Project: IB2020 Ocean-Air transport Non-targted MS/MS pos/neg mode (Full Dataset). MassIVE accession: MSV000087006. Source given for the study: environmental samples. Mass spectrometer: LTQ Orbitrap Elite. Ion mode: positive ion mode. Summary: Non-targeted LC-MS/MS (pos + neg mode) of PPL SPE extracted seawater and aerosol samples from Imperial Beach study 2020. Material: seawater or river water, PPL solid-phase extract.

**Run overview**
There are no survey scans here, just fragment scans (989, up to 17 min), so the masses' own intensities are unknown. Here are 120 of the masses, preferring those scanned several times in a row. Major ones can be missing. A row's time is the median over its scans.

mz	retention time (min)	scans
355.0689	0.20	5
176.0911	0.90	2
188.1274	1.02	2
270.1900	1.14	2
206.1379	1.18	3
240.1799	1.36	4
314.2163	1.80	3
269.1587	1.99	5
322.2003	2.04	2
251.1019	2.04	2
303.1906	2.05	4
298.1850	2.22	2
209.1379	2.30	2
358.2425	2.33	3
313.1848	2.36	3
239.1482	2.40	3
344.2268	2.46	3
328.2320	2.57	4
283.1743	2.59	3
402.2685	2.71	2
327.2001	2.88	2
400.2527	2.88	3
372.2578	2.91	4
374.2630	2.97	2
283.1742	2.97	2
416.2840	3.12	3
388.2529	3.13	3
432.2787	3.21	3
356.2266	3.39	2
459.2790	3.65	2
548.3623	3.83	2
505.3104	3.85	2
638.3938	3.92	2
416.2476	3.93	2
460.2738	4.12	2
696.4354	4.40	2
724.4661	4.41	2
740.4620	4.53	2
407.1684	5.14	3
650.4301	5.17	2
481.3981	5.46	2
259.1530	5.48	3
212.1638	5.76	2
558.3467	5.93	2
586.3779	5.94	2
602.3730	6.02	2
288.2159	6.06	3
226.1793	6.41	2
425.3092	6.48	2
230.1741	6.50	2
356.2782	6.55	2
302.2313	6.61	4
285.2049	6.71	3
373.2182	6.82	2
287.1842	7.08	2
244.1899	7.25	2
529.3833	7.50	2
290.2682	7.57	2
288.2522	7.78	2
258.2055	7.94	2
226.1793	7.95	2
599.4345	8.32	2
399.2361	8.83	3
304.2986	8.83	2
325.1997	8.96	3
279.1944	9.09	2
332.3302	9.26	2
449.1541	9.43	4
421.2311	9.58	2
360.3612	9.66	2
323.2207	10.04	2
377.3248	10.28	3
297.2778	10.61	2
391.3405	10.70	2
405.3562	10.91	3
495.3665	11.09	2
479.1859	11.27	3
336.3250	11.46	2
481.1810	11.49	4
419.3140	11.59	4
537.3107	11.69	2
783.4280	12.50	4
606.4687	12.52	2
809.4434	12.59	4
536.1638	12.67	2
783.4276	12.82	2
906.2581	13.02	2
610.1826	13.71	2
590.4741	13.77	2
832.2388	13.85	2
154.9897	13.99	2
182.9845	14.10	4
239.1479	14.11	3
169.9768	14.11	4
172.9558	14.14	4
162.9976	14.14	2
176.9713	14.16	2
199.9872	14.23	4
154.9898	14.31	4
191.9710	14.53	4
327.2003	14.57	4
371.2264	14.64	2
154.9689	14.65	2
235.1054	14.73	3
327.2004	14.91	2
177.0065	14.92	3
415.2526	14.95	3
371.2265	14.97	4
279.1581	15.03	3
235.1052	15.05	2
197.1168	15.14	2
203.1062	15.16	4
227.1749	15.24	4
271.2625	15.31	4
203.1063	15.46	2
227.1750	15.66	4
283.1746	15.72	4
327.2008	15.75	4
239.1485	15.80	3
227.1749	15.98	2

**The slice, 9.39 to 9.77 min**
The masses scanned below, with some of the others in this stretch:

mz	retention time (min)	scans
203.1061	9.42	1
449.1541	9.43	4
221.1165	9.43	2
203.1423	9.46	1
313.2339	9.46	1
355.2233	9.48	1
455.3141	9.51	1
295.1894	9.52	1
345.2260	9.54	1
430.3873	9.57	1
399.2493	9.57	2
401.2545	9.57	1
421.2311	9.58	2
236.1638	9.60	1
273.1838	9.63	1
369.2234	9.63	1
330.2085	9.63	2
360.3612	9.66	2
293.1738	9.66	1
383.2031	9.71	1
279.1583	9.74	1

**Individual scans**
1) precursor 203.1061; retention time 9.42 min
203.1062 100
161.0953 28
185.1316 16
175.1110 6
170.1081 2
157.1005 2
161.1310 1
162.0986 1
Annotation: Assigned ions: 175.1110 C12H15O+, 161.0953 C11H13O+. Composition C13H15O2+; not identified further.

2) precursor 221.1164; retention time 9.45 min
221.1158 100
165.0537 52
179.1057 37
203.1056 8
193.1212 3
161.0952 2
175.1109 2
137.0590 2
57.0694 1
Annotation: Composition C13H17O3+; not identified further.

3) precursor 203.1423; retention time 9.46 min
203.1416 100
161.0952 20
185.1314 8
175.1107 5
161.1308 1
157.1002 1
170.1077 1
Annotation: Composition C14H19O+; not identified further.

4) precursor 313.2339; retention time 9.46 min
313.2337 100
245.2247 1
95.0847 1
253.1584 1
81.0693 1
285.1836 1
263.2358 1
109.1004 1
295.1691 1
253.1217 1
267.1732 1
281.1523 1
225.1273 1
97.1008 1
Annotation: Ion formula probably C16H34NaO4+. Another ion of the same compound would help confirm this.

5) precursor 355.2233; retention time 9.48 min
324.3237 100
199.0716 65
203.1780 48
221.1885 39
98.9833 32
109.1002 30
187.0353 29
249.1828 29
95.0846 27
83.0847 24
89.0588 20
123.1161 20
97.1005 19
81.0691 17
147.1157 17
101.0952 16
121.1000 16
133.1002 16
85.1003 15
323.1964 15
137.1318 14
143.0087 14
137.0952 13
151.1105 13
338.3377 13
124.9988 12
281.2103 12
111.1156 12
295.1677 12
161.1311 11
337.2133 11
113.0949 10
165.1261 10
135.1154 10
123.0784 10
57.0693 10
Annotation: C16H36O6P+; most likely C16H35O6P as [M+H]+. No structure assigned. This scan alone may not settle the call.
Candidates for C16H35O6P [M+H]+, with the chance of each: CCCCCCCCCCCCOP(=O)(O)OCCOCCO (in silico): 0.07 | 2-(2-dodecoxyethoxy)ethyl dihydrogen phosphate, CCCCCCCCCCCCOCCOCCOP(=O)(O)O: 0.05 | bis(2-hexoxyethyl) hydrogen phosphate, CCCCCCOCCOP(=O)(O)OCCOCCCCCC: 0.03 | none of these: 0.85

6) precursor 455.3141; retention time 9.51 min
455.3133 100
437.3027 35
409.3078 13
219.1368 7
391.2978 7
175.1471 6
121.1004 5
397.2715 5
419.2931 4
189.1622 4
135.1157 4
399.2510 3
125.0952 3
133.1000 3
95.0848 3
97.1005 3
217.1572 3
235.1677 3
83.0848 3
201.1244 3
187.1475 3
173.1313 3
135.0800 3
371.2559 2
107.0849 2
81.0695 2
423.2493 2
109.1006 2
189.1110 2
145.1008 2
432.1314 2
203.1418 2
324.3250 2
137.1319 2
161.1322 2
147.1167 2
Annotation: Composition C29H43O4+; not identified further.

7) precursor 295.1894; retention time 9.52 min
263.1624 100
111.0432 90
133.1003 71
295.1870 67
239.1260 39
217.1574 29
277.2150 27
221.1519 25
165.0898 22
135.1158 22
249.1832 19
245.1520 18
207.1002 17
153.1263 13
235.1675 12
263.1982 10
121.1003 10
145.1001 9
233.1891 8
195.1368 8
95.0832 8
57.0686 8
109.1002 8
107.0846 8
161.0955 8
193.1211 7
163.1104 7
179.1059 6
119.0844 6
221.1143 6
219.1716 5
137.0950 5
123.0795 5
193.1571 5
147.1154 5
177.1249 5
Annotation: Peaks explained: 263.1624 C16H23O3+, 133.1003 C10H13+, 111.0432 C6H7O2+. C17H27O4+; most likely C17H26O4 as [M+H]+. No structure assigned.

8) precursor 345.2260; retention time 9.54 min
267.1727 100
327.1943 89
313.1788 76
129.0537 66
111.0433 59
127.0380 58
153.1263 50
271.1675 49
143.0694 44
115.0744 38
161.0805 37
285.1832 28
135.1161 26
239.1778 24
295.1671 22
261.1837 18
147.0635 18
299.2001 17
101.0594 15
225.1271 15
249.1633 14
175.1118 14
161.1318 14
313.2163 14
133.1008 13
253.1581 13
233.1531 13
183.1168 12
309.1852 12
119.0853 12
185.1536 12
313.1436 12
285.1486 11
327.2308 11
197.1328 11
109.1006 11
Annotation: Composition C18H33O6+; not identified further. This scan alone may not settle the call.

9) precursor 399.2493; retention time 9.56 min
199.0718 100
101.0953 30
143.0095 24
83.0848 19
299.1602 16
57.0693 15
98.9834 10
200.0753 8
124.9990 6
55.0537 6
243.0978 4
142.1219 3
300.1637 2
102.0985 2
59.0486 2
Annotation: [M+H]+, C18H39O7P, O(CCOCCCC)P(=O)(OCCOCCCC)OCCOCCCC, Tri(butoxyethyl)phosphate [level 2]. (Organic phosphoric acids and derivatives)

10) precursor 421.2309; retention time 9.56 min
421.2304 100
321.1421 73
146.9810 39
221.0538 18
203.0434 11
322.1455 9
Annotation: Elutes with scan 9, and together they fit one molecule, C18H39O7P, as [M+H]+ there and [M+Na]+ here. So this ion is probably C18H39NaO7P+.
Candidates for C18H39O7P [M+Na]+, with the chance of each: Tri(butoxyethyl)phosphate, CCCCOCCOP(=O)(OCCOCCCC)OCCOCCCC: 0.17 | none of these: 0.83

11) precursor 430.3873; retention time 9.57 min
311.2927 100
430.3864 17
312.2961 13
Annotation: Ion formula probably C25H52NO4+.
Candidates, with the chance of each: bis(2-hydroxyethyl)-methyl-(2-octadecanoyloxyethyl)azanium, CCCCCCCCCCCCCCCCCC(=O)OCC[N+](C)(CCO)CCO as [M]+: 0.23 | 2-(2-prop-2-enoxyethoxy)ethyl octadecanoate, C=CCOCCOCCOC(=O)CCCCCCCCCCCCCCCCC as [M+NH4]+: 0.07 | none of these: 0.70

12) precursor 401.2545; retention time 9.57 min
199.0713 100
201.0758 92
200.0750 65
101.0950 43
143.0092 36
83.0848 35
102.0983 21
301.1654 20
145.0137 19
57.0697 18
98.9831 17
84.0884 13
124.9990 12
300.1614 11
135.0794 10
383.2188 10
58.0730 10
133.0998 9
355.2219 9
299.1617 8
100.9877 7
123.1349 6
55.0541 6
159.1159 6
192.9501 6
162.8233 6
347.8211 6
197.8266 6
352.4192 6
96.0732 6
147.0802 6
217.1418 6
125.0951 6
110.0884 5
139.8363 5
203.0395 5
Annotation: Low-mass fragments fit 135.0794 C9H11O+, 133.0998 C10H13+, 101.0950 C6H13O+, 83.0848 C6H11+, 57.0697 C4H9+.

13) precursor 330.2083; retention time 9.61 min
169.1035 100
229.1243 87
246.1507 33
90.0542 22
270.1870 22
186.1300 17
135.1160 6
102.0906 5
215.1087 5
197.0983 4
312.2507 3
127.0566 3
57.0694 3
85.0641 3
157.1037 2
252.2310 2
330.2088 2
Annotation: C17H32NO3S+; most likely C17H31NO3S as [M+H]+. No structure assigned. Likely class: Carboxylic acids and derivatives.

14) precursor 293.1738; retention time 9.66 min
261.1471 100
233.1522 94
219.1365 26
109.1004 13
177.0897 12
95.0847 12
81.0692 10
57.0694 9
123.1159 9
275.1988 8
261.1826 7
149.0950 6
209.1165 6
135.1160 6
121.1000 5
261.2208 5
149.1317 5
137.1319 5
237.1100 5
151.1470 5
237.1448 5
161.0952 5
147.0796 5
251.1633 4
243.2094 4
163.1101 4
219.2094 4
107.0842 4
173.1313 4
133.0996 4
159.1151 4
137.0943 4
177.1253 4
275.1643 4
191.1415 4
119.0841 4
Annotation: Peaks explained: 261.1471 C16H21O3+, 233.1522 C15H21O2+, 219.1365 C14H19O2+, 177.0897 C11H13O2+, 109.1004 C8H13+, 95.0847 C7H11+. Composition C17H25O4+; not identified further.

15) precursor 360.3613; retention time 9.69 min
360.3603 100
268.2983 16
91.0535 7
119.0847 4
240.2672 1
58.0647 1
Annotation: Composition C25H46N+; not identified further. Likely class: Benzene and substituted derivatives.

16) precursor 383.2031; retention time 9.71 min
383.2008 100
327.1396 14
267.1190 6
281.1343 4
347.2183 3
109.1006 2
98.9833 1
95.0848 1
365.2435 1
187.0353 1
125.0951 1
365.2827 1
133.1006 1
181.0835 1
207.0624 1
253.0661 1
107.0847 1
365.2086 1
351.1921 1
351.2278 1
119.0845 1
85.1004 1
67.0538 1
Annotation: Fragment formulas: 327.1396 C14H24NaO7+, 281.1343 C13H22NaO5+, 267.1190 C12H20NaO5+. Likely Tributyl citrate, CCCCOC(=O)CC(O)(CC(=O)OCCCC)C(=O)OCCCC (C18H32O7, [M+Na]+).
Candidates for C18H32O7 [M+Na]+, with the chance of each: Tributyl citrate, CCCCOC(=O)CC(O)(CC(=O)OCCCC)C(=O)OCCCC: 0.82 | tris(2-methylpropyl) 2-hydroxypropane-1,2,3-tricarboxylate, CC(C)COC(=O)CC(O)(CC(=O)OCC(C)C)C(=O)OCC(C)C: 0.06 | none of these: 0.12

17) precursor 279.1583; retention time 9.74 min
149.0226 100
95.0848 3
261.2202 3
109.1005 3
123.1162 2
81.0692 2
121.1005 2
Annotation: Fragment formulas: 149.0226 C8H5O3+, 123.1162 C9H15+, 121.1005 C9H13+, 109.1005 C8H13+, 95.0848 C7H11+, 81.0692 C6H9+. Dibutyl phthalate, C16H22O4, [M+H]+, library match (level 2). SMILES CCCCOC(=O)c1ccccc1C(=O)OCCCC A positional isomer or stereoisomer could give the same spectrum.

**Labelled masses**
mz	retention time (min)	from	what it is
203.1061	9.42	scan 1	C13H15O2+
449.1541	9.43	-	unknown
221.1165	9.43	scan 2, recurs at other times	C13H17O3+ (perhaps background, or a peak's tail)
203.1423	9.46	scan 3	C14H19O+
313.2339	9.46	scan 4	tentatively C16H34NaO4+
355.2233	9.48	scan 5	probably C16H35O6P [M+H]+
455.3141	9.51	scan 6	C29H43O4+
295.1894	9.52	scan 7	probably C17H26O4 [M+H]+
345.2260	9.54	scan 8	probably C18H33O6+
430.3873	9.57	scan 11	tentatively C25H52NO4+
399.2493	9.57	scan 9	putatively Tri(butoxyethyl)phosphate, C18H39O7P [M+H]+, usually a lab contaminant
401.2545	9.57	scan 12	unknown
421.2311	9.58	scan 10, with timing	probably [M+Na]+ of the molecule that gives 399.2493 (putatively Tri(butoxyethyl)phosphate), usually a lab contaminant
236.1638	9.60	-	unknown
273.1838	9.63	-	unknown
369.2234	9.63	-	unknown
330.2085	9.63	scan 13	probably C17H31NO3S [M+H]+
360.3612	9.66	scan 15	C25H46N+
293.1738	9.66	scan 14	C17H25O4+
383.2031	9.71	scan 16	likely Tributyl citrate, C18H32O7 [M+Na]+, usually a lab contaminant
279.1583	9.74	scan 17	putatively Dibutyl phthalate or an isomer, C16H22O4 [M+H]+, usually a lab contaminant

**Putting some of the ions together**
- At 9.57 min, 2 masses probably come from one molecule, putatively Tri(butoxyethyl)phosphate (C18H39O7P), usually a lab contaminant: 399.2493 [M+H]+ and 421.2311 [M+Na]+.